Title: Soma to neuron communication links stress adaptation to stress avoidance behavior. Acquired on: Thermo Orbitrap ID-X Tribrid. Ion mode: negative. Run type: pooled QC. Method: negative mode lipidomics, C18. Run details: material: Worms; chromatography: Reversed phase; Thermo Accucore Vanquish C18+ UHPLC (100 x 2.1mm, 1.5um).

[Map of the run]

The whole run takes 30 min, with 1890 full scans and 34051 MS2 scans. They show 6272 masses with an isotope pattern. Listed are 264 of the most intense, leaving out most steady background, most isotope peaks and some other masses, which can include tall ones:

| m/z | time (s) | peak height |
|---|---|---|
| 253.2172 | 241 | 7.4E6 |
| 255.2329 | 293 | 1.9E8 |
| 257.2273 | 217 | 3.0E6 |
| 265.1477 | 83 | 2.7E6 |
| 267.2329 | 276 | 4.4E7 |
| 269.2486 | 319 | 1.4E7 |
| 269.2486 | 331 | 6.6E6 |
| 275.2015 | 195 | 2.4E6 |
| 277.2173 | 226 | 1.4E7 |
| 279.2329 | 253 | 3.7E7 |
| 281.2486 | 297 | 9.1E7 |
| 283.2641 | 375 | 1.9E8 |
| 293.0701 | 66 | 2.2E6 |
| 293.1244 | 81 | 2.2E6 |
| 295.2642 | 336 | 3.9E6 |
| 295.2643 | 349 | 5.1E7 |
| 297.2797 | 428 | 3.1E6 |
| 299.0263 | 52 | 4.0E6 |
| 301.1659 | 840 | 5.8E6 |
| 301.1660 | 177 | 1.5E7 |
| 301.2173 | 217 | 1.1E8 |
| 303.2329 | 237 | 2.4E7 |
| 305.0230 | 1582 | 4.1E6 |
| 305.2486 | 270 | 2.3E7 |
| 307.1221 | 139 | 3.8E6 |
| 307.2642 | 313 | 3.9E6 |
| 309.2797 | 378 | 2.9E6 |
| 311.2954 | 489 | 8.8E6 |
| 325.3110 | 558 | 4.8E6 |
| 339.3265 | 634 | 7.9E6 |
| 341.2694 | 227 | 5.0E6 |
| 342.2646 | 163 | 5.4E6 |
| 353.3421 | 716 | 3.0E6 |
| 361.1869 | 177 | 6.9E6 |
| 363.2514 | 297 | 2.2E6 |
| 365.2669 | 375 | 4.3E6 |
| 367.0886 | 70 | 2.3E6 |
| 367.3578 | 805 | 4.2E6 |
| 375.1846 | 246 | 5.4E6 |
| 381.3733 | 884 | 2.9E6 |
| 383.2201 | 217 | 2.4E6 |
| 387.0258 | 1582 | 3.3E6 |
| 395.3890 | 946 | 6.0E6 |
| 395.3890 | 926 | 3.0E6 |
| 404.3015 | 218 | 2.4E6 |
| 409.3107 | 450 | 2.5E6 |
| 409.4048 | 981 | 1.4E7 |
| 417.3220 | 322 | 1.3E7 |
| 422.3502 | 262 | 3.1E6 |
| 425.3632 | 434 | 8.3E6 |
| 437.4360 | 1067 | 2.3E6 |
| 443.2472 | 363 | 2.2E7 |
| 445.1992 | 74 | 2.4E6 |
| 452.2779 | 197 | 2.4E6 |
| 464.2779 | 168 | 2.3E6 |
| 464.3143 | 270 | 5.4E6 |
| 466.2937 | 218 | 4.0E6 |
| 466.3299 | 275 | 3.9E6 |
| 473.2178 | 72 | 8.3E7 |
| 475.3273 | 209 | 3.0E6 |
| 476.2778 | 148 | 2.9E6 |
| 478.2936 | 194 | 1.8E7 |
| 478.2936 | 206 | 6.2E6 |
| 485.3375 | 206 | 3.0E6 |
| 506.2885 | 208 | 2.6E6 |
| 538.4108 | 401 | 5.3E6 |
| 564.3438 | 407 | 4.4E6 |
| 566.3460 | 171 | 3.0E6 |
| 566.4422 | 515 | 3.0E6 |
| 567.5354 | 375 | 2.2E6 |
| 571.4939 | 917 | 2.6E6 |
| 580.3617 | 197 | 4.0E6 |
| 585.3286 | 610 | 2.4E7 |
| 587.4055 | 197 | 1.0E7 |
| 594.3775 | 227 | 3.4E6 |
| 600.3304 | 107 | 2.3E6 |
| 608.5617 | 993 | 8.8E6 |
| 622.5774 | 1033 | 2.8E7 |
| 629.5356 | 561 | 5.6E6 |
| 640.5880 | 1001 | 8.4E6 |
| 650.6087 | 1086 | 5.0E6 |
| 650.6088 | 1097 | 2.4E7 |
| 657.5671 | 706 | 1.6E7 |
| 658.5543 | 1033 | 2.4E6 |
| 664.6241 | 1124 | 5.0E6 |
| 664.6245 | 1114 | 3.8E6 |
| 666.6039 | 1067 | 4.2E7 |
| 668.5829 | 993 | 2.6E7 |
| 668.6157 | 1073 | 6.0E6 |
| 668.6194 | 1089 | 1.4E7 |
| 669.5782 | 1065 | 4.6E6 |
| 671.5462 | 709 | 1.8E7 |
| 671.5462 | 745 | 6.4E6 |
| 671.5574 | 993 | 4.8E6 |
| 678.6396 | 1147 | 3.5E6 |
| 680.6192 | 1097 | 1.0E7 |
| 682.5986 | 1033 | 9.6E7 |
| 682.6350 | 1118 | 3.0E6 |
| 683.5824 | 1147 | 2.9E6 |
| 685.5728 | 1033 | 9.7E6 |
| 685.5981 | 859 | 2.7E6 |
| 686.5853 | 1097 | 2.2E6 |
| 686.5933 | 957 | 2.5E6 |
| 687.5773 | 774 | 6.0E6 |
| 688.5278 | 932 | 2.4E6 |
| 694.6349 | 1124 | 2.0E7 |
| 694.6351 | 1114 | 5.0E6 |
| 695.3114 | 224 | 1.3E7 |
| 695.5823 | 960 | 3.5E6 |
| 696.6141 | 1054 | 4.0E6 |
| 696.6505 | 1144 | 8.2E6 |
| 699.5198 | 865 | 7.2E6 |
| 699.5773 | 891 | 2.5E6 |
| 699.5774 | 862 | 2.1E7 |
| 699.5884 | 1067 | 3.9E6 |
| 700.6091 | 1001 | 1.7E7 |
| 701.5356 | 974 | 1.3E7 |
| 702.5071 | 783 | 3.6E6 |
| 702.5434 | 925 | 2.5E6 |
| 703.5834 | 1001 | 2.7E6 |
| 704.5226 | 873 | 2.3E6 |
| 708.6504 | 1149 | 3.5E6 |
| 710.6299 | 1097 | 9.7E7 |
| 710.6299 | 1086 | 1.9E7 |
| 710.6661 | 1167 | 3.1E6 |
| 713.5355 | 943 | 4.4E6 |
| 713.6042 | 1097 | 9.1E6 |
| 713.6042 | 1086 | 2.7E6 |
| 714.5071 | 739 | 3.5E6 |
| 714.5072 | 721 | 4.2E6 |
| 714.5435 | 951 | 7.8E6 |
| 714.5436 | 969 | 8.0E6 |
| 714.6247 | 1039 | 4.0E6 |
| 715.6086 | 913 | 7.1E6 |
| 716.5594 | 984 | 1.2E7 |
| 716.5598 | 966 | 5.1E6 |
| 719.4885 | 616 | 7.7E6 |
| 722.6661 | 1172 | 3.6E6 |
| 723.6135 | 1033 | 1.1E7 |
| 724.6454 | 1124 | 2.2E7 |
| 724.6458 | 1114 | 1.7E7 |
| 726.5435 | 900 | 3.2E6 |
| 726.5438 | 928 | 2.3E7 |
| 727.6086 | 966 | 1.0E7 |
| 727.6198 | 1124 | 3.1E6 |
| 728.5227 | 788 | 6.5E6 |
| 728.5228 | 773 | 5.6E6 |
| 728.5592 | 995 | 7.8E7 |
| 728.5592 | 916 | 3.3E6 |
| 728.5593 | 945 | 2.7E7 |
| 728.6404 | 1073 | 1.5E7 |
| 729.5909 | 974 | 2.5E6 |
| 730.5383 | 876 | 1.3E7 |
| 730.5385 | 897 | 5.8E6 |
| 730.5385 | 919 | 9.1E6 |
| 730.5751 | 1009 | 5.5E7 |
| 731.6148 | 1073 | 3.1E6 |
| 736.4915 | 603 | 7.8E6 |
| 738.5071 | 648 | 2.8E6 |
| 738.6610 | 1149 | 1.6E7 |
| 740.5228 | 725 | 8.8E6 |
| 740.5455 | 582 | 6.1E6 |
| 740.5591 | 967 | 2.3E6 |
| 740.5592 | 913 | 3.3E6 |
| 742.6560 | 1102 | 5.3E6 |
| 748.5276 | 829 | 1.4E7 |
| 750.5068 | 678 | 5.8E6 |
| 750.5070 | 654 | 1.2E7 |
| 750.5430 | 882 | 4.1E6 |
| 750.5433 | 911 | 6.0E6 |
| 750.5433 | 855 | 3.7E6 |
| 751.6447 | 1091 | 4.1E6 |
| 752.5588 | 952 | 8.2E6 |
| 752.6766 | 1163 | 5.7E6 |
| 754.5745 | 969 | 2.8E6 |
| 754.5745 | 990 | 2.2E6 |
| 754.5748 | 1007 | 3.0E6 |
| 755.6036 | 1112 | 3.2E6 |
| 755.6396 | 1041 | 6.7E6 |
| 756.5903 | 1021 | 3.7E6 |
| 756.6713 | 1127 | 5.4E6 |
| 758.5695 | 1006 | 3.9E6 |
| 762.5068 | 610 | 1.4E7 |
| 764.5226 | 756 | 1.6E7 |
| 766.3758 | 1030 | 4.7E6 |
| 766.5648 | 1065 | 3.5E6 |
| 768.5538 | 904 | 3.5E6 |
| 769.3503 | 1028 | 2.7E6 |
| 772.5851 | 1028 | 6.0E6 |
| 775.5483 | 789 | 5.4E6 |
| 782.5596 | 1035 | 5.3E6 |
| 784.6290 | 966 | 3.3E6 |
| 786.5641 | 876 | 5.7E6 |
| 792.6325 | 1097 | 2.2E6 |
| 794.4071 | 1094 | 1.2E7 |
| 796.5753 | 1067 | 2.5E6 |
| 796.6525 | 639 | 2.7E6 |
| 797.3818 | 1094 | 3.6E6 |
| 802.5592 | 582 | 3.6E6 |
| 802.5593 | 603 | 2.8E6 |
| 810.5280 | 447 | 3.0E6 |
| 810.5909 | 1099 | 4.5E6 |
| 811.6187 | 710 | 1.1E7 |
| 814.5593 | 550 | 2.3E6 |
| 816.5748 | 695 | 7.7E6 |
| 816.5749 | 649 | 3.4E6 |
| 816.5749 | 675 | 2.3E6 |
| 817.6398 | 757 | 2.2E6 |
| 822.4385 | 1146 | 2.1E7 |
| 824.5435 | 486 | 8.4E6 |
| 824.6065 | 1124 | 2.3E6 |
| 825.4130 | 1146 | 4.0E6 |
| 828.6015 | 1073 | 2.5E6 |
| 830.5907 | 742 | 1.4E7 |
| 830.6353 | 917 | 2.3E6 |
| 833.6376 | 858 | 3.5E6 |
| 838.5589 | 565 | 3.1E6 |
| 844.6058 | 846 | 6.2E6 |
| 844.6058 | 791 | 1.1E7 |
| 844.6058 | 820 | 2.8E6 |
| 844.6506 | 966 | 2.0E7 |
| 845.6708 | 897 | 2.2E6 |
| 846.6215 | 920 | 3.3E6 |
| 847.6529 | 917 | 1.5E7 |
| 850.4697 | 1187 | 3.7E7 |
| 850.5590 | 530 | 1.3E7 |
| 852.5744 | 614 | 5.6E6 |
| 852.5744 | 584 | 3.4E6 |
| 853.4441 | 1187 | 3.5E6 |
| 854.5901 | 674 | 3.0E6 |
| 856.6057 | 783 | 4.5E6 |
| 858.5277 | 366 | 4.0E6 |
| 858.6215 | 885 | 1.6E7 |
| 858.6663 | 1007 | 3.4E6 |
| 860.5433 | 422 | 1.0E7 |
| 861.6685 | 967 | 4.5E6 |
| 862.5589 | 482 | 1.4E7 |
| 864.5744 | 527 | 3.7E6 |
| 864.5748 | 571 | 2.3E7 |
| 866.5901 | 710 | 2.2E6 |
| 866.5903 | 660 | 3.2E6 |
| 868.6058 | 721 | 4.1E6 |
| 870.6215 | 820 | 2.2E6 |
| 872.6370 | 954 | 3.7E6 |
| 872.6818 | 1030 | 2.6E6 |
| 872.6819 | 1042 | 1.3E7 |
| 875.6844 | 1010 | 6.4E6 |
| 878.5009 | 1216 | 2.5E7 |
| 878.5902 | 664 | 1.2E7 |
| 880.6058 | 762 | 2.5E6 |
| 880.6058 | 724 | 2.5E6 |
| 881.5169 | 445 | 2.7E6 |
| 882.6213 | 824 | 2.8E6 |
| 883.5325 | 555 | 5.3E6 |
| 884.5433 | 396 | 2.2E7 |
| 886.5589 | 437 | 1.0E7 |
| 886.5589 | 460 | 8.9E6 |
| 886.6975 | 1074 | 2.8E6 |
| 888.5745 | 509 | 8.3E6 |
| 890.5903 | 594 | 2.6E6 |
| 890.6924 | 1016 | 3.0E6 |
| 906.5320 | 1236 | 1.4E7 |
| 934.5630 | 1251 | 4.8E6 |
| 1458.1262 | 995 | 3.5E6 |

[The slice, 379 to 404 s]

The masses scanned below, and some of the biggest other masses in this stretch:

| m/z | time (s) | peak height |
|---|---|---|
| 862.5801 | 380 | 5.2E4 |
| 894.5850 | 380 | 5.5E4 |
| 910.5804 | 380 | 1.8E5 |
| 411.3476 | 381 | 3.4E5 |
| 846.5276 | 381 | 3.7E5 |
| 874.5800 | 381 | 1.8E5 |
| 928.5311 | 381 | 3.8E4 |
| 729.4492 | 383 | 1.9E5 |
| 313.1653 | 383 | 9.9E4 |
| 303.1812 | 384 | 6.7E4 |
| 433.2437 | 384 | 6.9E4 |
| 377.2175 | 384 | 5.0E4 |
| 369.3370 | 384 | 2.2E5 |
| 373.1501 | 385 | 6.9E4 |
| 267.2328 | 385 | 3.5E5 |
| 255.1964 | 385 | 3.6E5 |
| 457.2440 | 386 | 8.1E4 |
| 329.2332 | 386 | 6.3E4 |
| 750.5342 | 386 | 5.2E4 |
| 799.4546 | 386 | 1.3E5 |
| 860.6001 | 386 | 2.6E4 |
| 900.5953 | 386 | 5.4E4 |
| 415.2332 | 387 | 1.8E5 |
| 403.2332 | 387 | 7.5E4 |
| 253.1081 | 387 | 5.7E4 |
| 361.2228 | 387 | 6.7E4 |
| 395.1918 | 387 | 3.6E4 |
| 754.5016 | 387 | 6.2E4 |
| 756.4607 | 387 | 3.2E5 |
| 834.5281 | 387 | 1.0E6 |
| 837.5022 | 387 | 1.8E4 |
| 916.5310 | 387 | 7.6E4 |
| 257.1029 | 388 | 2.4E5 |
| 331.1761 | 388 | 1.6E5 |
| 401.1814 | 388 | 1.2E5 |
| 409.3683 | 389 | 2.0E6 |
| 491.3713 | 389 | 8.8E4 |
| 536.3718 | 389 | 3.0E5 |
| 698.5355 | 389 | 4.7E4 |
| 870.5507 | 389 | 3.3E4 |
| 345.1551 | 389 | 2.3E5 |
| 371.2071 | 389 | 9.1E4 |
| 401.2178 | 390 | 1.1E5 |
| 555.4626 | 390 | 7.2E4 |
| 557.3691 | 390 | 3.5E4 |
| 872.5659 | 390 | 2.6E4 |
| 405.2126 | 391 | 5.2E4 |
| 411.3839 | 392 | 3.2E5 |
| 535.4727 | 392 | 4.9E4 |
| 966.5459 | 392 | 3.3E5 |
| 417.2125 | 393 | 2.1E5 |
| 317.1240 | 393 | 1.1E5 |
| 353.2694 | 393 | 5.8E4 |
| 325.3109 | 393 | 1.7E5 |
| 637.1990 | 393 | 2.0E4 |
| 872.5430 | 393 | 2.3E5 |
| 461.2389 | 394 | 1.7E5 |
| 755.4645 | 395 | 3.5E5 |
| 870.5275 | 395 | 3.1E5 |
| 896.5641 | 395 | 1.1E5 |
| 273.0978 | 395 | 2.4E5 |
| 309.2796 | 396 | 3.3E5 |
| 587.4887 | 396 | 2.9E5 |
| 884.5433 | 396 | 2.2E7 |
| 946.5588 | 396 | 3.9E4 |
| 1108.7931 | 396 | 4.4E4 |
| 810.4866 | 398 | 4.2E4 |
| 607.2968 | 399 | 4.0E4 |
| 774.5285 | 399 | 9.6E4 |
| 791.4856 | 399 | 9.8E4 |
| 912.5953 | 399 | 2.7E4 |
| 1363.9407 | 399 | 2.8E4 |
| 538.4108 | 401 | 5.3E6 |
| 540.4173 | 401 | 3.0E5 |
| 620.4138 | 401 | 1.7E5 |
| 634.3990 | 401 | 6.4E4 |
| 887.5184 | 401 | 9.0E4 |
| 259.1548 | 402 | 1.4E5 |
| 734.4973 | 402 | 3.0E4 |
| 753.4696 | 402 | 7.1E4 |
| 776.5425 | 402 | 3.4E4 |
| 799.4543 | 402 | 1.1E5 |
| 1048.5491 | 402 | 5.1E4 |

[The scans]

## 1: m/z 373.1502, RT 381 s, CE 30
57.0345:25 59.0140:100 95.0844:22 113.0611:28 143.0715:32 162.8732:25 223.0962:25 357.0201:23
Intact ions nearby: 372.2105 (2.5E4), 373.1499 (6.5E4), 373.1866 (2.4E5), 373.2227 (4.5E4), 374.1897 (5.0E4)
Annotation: Tentative composition C17H25O9-. This scan alone may not settle the call. (p = 0.89) The spectrum may be mixed.
Assigned peaks: m/z 57.0345 C3H5O-; m/z 59.0140 C2H3O2-; m/z 113.0611 C6H9O2-; m/z 143.0715 C7H11O3-

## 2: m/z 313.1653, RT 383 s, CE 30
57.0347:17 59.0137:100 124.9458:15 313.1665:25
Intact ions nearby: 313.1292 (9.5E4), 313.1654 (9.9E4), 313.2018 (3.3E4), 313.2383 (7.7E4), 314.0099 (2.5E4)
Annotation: Ion formula C16H25O6-; adduct and structure open. (p = 0.92).
Assigned peaks: m/z 57.0347 C3H5O-; m/z 59.0137 C2H3O2-; m/z 313.1665 C16H25O6- (precursor)

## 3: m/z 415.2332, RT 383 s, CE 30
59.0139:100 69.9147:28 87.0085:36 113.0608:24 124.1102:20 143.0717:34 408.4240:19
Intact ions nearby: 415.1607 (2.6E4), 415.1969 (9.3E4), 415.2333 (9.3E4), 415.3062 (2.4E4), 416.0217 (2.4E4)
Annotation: Ion formula C21H35O8-; adduct and structure open. (p = 0.98).
Assigned peaks: m/z 59.0139 C2H3O2-; m/z 87.0085 C3H3O3-; m/z 113.0608 C6H9O2-; m/z 143.0717 C7H11O3-

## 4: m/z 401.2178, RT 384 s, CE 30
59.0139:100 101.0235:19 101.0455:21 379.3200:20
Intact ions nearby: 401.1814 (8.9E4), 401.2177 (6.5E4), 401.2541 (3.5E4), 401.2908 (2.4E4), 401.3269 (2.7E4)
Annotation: Ion formula C20H33O8-; adduct and structure open. (p = 0.92).
Assigned peaks: m/z 59.0139 C2H3O2-; m/z 101.0235 C4H5O3-

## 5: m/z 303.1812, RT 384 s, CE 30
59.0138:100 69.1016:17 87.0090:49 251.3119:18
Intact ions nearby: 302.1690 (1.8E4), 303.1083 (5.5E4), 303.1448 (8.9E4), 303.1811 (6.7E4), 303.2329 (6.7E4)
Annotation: Ion formula C15H27O6-; adduct and structure open. (p = 0.92).
Assigned peaks: m/z 59.0138 C2H3O2-; m/z 87.0090 C3H3O3-

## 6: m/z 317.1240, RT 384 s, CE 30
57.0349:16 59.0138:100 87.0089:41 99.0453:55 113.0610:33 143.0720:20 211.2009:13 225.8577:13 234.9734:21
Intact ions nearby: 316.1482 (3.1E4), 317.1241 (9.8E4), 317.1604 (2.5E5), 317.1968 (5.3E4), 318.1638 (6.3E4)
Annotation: Tentative composition C14H21O8-. (p = 0.57) The spectrum may be mixed.
Assigned peaks: m/z 57.0349 C3H5O-; m/z 59.0138 C2H3O2-; m/z 87.0089 C3H3O3-; m/z 99.0453 C5H7O2-; m/z 113.0610 C6H9O2-; m/z 143.0720 C7H11O3- (loss of C7H10O5)

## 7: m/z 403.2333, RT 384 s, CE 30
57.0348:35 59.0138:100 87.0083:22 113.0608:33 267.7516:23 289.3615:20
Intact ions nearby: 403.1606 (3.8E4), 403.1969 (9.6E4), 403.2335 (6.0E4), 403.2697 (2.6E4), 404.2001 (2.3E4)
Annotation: Ion formula C20H35O8-; adduct and structure open. (p = 0.98).
Assigned peaks: m/z 57.0348 C3H5O-; m/z 59.0138 C2H3O2-; m/z 87.0083 C3H3O3-; m/z 113.0608 C6H9O2-

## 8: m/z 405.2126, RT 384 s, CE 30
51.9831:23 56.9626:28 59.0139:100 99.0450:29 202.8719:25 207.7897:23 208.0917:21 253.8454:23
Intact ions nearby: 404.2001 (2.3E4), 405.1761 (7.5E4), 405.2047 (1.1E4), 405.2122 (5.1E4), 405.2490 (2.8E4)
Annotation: Tentative composition C19H33O9-. Much of the strong signal is not assigned to this ion. The spectrum may be mixed.

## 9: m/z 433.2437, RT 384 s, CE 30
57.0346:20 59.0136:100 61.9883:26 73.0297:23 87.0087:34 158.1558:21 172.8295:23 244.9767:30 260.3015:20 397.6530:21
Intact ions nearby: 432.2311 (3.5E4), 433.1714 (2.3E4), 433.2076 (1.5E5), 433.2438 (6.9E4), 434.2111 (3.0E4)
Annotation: Tentative composition C21H37O9-. (p = 0.67) The spectrum may be mixed.
Assigned peaks: m/z 57.0346 C3H5O-; m/z 59.0136 C2H3O2-; m/z 73.0297 C3H5O2-; m/z 87.0087 C3H3O3-

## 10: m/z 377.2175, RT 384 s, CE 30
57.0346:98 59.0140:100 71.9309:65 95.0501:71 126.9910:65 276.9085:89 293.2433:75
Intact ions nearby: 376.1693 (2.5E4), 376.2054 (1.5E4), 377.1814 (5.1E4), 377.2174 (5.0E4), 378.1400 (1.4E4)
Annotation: Tentative composition C18H33O8-. Much of the strong signal is not assigned to this ion. The spectrum may be mixed.

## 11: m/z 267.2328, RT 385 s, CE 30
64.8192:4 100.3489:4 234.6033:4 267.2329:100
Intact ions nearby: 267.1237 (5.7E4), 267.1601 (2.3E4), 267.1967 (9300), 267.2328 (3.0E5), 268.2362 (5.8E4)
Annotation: Ion formula C17H31O2-; adduct and structure open. This scan alone may not settle the call.

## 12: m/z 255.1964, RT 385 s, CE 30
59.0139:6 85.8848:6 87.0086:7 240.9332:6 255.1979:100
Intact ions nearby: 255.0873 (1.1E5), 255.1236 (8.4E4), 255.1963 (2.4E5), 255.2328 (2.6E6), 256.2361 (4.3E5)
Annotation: Ion formula C15H27O3-; adduct and structure open. (p = 0.90).
Assigned peaks: m/z 59.0139 C2H3O2- (loss of C13H24O); m/z 87.0086 C3H3O3- (loss of C12H24); m/z 255.1979 C15H27O3- (precursor)
Chance of each structure for C15H28O3 [M-H]-: CC1CCC(CCCC(C)(O)CC(=O)O)C1(C)C 0.26; not listed 0.74

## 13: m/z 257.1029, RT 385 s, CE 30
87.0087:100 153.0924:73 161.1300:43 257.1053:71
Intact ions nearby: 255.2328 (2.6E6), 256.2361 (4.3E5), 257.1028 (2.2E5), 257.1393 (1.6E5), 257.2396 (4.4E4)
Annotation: Ion formula C12H17O6-; adduct and structure open. (p = 0.92).
Assigned peaks: m/z 87.0087 C3H3O3- (loss of C9H14O3); m/z 153.0924 C9H13O2- (loss of C3H4O4); m/z 257.1053 C12H17O6- (precursor)

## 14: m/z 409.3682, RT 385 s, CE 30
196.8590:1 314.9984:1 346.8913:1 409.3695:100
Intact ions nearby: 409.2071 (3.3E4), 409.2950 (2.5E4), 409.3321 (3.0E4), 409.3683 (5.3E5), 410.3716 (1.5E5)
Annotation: Tentative composition C26H49O3-. This scan alone may not settle the call.

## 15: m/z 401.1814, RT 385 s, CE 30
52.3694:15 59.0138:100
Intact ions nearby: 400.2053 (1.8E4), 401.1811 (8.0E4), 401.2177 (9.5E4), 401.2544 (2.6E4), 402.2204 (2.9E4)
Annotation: Ion formula C19H29O9-; adduct and structure open. This scan alone may not settle the call. (p = 0.93) The spectrum may be mixed.
Assigned peaks: m/z 59.0138 C2H3O2-

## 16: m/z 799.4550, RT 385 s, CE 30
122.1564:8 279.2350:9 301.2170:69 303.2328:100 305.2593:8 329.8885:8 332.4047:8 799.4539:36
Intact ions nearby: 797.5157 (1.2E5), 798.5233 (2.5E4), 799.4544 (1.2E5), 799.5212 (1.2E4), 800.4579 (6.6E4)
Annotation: A weak lead: PA 40:10, C43H65O8P, [M+CH3COO]-. (p = 0.69).
Assigned peaks: m/z 301.2170 C20H29O2-; m/z 303.2328 C20H31O2-; m/z 799.4539 C45H68O10P- (precursor)

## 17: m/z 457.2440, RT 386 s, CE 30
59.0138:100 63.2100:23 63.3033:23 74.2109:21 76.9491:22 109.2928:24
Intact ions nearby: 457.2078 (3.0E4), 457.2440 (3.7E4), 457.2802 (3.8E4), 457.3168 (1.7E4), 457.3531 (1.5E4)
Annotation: Tentative composition C23H37O9-. This scan alone may not settle the call. Much of the strong signal is not assigned to this ion. The spectrum may be mixed.

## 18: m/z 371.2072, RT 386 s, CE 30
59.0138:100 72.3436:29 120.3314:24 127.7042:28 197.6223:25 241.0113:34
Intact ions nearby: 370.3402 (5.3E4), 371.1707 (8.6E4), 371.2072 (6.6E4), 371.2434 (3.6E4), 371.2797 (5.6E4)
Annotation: Ion formula C19H31O7-; adduct and structure open. This scan alone may not settle the call. Much of the strong signal is not assigned to this ion. The spectrum may be mixed.

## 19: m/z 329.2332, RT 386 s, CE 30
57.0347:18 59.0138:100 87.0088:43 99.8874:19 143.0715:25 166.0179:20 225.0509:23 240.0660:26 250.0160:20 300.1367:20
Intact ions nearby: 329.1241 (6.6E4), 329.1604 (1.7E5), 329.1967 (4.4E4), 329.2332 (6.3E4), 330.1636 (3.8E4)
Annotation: Tentative composition C18H33O5-. This scan alone may not settle the call. (p = 0.83) The spectrum may be mixed.
Assigned peaks: m/z 57.0347 C3H5O-; m/z 59.0138 C2H3O2-; m/z 87.0088 C3H3O3-; m/z 143.0715 C7H11O3- (loss of C11H22O2)

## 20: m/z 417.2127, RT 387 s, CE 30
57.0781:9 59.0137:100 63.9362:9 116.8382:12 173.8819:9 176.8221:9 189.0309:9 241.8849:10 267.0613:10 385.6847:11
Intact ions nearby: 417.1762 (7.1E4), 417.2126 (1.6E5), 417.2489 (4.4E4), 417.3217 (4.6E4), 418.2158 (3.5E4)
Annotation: Ion formula C20H33O9-; adduct and structure open. This scan alone may not settle the call. (p = 0.95) The spectrum may be mixed.
Assigned peaks: m/z 59.0137 C2H3O2-

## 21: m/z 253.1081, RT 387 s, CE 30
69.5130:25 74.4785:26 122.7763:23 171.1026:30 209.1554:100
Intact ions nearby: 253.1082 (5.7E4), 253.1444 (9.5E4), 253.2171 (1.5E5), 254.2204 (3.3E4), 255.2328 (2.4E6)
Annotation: Tentative composition C13H17O5-. This ion alone may not settle the call. The spectrum may be mixed.

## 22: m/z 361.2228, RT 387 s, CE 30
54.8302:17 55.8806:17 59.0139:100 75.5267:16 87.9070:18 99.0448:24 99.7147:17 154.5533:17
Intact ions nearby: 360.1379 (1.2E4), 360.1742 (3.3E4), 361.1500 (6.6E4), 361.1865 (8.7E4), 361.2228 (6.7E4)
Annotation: Ion formula C18H33O7-; adduct and structure open. (p = 0.97) The spectrum may be mixed.
Assigned peaks: m/z 59.0139 C2H3O2-; m/z 99.0448 C5H7O2-

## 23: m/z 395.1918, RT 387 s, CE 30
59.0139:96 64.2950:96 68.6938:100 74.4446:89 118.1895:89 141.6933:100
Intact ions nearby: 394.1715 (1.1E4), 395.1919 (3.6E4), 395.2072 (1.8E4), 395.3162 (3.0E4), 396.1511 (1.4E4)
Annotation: Tentative composition C17H31O10-. This ion alone may not settle the call. Much of the strong signal is not assigned to this ion. The spectrum may be mixed.

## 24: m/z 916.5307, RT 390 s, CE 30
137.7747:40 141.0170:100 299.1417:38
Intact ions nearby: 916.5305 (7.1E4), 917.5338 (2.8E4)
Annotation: Tentative composition C50H79NO12P-. This ion alone may not settle the call. Much of the strong signal is not assigned to this ion.

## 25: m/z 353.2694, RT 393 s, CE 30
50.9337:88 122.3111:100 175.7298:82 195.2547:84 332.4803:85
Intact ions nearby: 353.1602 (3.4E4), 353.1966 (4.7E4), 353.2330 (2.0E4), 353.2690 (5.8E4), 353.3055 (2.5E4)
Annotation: Tentative composition C21H37O4-. This ion alone may not settle the call. Much of the strong signal is not assigned to this ion. The spectrum may be mixed.

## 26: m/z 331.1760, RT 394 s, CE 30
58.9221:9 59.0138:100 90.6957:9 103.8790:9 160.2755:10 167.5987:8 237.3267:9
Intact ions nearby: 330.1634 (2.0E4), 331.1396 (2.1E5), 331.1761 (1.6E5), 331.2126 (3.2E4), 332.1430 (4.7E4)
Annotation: Tentative composition C16H27O7-. (p = 0.85) The spectrum may be mixed.
Assigned peaks: m/z 59.0138 C2H3O2-

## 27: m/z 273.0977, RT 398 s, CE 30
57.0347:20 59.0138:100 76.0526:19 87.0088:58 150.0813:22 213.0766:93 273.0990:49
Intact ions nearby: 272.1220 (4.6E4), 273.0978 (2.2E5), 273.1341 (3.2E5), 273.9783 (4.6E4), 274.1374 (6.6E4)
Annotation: Ion formula C12H17O7-; adduct and structure open. (p = 0.99).
Assigned peaks: m/z 57.0347 C3H5O-; m/z 59.0138 C2H3O2-; m/z 87.0088 C3H3O3- (loss of C9H14O4); m/z 213.0766 C10H13O5- (loss of C2H4O2); m/z 273.0990 C12H17O7- (precursor)

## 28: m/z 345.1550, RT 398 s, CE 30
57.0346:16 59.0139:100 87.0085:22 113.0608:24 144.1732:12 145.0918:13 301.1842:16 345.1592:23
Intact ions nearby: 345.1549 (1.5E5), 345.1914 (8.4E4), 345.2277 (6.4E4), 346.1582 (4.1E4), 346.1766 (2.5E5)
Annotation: Ion formula C16H25O8-; adduct and structure open. (p = 0.97).
Assigned peaks: m/z 57.0346 C3H5O-; m/z 59.0139 C2H3O2-; m/z 87.0085 C3H3O3-; m/z 113.0608 C6H9O2-; m/z 345.1592 C16H25O8- (precursor)

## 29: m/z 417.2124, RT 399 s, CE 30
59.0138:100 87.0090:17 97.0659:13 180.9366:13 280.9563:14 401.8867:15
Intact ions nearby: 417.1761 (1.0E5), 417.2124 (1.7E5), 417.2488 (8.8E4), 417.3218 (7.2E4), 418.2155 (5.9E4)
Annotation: Ion formula C20H33O9-; adduct and structure open. (p = 0.97).
Assigned peaks: m/z 59.0138 C2H3O2-; m/z 87.0090 C3H3O3-; m/z 97.0659 C6H9O-

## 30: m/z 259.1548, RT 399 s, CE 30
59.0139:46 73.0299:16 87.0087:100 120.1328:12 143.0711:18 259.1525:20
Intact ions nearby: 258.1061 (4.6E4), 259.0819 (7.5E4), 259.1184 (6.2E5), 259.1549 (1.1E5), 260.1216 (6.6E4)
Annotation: Ion formula C13H23O5-; adduct and structure open. (p = 1.00).
Assigned peaks: m/z 59.0139 C2H3O2-; m/z 73.0299 C3H5O2- (loss of C10H18O3); m/z 87.0087 C3H3O3- (loss of C10H20O2); m/z 143.0711 C7H11O3- (loss of C6H12O2); m/z 259.1525 C13H23O5- (precursor)

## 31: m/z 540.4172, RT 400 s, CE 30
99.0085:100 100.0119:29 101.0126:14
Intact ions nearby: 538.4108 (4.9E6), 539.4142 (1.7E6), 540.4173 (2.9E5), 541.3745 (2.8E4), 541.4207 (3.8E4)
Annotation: Tentative formulas, best first: C31H59NO4P- 0.17.

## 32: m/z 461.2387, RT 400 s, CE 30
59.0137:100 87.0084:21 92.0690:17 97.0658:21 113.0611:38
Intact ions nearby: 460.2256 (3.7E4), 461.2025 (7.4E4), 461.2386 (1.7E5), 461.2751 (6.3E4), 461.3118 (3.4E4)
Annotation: Tentative composition C22H37O10-. (p = 0.68).
Assigned peaks: m/z 59.0137 C2H3O2-; m/z 87.0084 C3H3O3-; m/z 97.0658 C6H9O-; m/z 113.0611 C6H9O2-

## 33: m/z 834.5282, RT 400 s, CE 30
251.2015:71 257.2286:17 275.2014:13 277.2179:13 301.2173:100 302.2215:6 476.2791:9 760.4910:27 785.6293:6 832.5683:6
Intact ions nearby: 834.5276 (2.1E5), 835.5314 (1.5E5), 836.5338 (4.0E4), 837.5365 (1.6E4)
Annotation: Level 3: PC 16:2_20:5 | C44H74NO8P | [M+CH3COO]-. Double-bond positions are not determined.
Assigned peaks: m/z 251.2015 C16H27O2-; m/z 275.2014 C18H27O2-; m/z 277.2179 C18H29O2-; m/z 301.2173 C20H29O2-; m/z 476.2791 C23H43NO7P-; m/z 760.4910 C43H71NO8P- (loss of C3H6O2)

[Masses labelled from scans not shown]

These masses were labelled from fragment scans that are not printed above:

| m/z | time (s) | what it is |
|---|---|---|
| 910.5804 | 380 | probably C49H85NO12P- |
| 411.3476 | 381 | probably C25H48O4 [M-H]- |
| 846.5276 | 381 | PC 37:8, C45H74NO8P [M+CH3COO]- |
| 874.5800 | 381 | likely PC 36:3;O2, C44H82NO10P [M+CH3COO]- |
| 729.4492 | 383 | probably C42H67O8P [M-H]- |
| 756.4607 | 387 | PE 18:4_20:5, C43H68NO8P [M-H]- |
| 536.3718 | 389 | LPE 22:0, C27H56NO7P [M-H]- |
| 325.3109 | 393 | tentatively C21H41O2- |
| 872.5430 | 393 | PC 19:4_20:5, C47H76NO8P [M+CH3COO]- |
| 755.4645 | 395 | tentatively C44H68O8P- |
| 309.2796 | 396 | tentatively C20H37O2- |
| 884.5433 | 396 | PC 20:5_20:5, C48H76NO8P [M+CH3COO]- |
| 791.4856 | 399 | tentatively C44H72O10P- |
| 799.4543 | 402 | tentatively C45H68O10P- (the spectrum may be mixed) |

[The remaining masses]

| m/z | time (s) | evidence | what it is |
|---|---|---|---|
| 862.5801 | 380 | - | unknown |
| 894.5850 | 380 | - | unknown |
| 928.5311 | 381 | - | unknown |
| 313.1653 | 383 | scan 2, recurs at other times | C16H25O6- (perhaps background, or a peak's tail) |
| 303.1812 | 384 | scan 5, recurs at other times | C15H27O6- (perhaps background, or a peak's tail) |
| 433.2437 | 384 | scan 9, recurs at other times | tentatively C21H37O9- (the spectrum may be mixed) (perhaps background, or a peak's tail) |
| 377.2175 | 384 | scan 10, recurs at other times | tentatively C18H33O8- (the spectrum may be mixed) (perhaps background, or a peak's tail) |
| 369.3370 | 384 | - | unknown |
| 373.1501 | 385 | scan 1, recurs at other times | tentatively C17H25O9- (the spectrum may be mixed) (perhaps background, or a peak's tail) |
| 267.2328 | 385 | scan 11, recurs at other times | probably C17H31O2- (perhaps background, or a peak's tail) |
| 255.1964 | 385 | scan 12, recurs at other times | C15H27O3- (perhaps background, or a peak's tail) |
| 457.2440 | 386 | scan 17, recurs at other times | tentatively C23H37O9- (the spectrum may be mixed) (perhaps background, or a peak's tail) |
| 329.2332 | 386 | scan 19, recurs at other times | tentatively C18H33O5- (the spectrum may be mixed) (perhaps background, or a peak's tail) |
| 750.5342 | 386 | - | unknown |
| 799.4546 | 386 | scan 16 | tentatively PA 40:10, C43H65O8P [M+CH3COO]- |
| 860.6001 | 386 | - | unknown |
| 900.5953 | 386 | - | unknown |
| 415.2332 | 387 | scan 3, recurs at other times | C21H35O8- (perhaps background, or a peak's tail) |
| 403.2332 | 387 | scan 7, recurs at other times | C20H35O8- (perhaps background, or a peak's tail) |
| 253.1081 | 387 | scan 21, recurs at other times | tentatively C13H17O5- (the spectrum may be mixed) (perhaps background, or a peak's tail) |
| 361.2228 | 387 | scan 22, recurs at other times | C18H33O7- (the spectrum may be mixed) (perhaps background, or a peak's tail) |
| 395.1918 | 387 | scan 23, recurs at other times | tentatively C17H31O10- (the spectrum may be mixed) (perhaps background, or a peak's tail) |
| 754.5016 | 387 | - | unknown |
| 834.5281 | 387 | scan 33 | PC 16:2_20:5, C44H74NO8P [M+CH3COO]- |
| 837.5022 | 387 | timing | probably [M+NO3]- of the molecule that gives 834.5281 (PC 16:2_20:5) |
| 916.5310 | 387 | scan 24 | tentatively C50H79NO12P- (the spectrum may be mixed) |
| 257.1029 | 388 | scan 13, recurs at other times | C12H17O6- (perhaps background, or a peak's tail) |
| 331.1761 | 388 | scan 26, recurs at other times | tentatively C16H27O7- (the spectrum may be mixed) (perhaps background, or a peak's tail) |
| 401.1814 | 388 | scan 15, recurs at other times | probably C19H29O9- (the spectrum may be mixed) (perhaps background, or a peak's tail) |
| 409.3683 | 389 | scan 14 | tentatively C26H49O3- |
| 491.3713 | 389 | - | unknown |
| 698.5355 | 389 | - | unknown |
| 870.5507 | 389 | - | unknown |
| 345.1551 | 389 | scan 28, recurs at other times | C16H25O8- (perhaps background, or a peak's tail) |
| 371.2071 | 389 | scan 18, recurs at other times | probably C19H31O7- (the spectrum may be mixed) (perhaps background, or a peak's tail) |
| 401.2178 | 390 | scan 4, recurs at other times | C20H33O8- (perhaps background, or a peak's tail) |
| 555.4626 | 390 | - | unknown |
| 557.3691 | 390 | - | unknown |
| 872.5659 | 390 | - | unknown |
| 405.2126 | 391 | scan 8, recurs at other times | tentatively C19H33O9- (the spectrum may be mixed) (perhaps background, or a peak's tail) |
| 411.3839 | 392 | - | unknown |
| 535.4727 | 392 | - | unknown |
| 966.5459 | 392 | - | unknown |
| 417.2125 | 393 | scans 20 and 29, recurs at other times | probably C20H33O9- (the spectrum may be mixed) (perhaps background, or a peak's tail) |
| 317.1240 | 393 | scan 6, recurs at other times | tentatively C14H21O8- (the spectrum may be mixed) (perhaps background, or a peak's tail) |
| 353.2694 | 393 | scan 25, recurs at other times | tentatively C21H37O4- (the spectrum may be mixed) (perhaps background, or a peak's tail) |
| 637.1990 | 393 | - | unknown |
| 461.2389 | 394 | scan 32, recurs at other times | tentatively C22H37O10- (perhaps background, or a peak's tail) |
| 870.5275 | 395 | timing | probably [M+HCOO]- of the molecule that gives 884.5433 (PC 20:5_20:5) |
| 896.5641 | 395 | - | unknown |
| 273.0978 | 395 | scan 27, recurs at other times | C12H17O7- (perhaps background, or a peak's tail) |
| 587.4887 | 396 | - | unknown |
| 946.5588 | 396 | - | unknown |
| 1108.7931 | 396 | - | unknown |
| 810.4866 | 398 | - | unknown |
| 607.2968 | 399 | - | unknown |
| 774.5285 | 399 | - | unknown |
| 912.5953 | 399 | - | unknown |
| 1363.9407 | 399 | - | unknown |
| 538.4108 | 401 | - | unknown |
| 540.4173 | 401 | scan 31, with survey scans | probably an isotope peak of 538.4108 |
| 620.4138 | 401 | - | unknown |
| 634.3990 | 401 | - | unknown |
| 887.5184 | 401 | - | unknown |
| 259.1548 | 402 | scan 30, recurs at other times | C13H23O5- (perhaps background, or a peak's tail) |
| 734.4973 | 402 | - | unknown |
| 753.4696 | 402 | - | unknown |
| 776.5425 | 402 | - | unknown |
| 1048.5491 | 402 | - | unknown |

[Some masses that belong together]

- At 387 s, 2 masses probably come from one molecule, PC 16:2_20:5 (C44H74NO8P): 834.5281 [M+CH3COO]- and 837.5022 [M+NO3]-.
- At 396 s, 2 masses probably come from one molecule, PC 20:5_20:5 (C48H76NO8P): 884.5433 [M+CH3COO]- and 870.5275 [M+HCOO]-.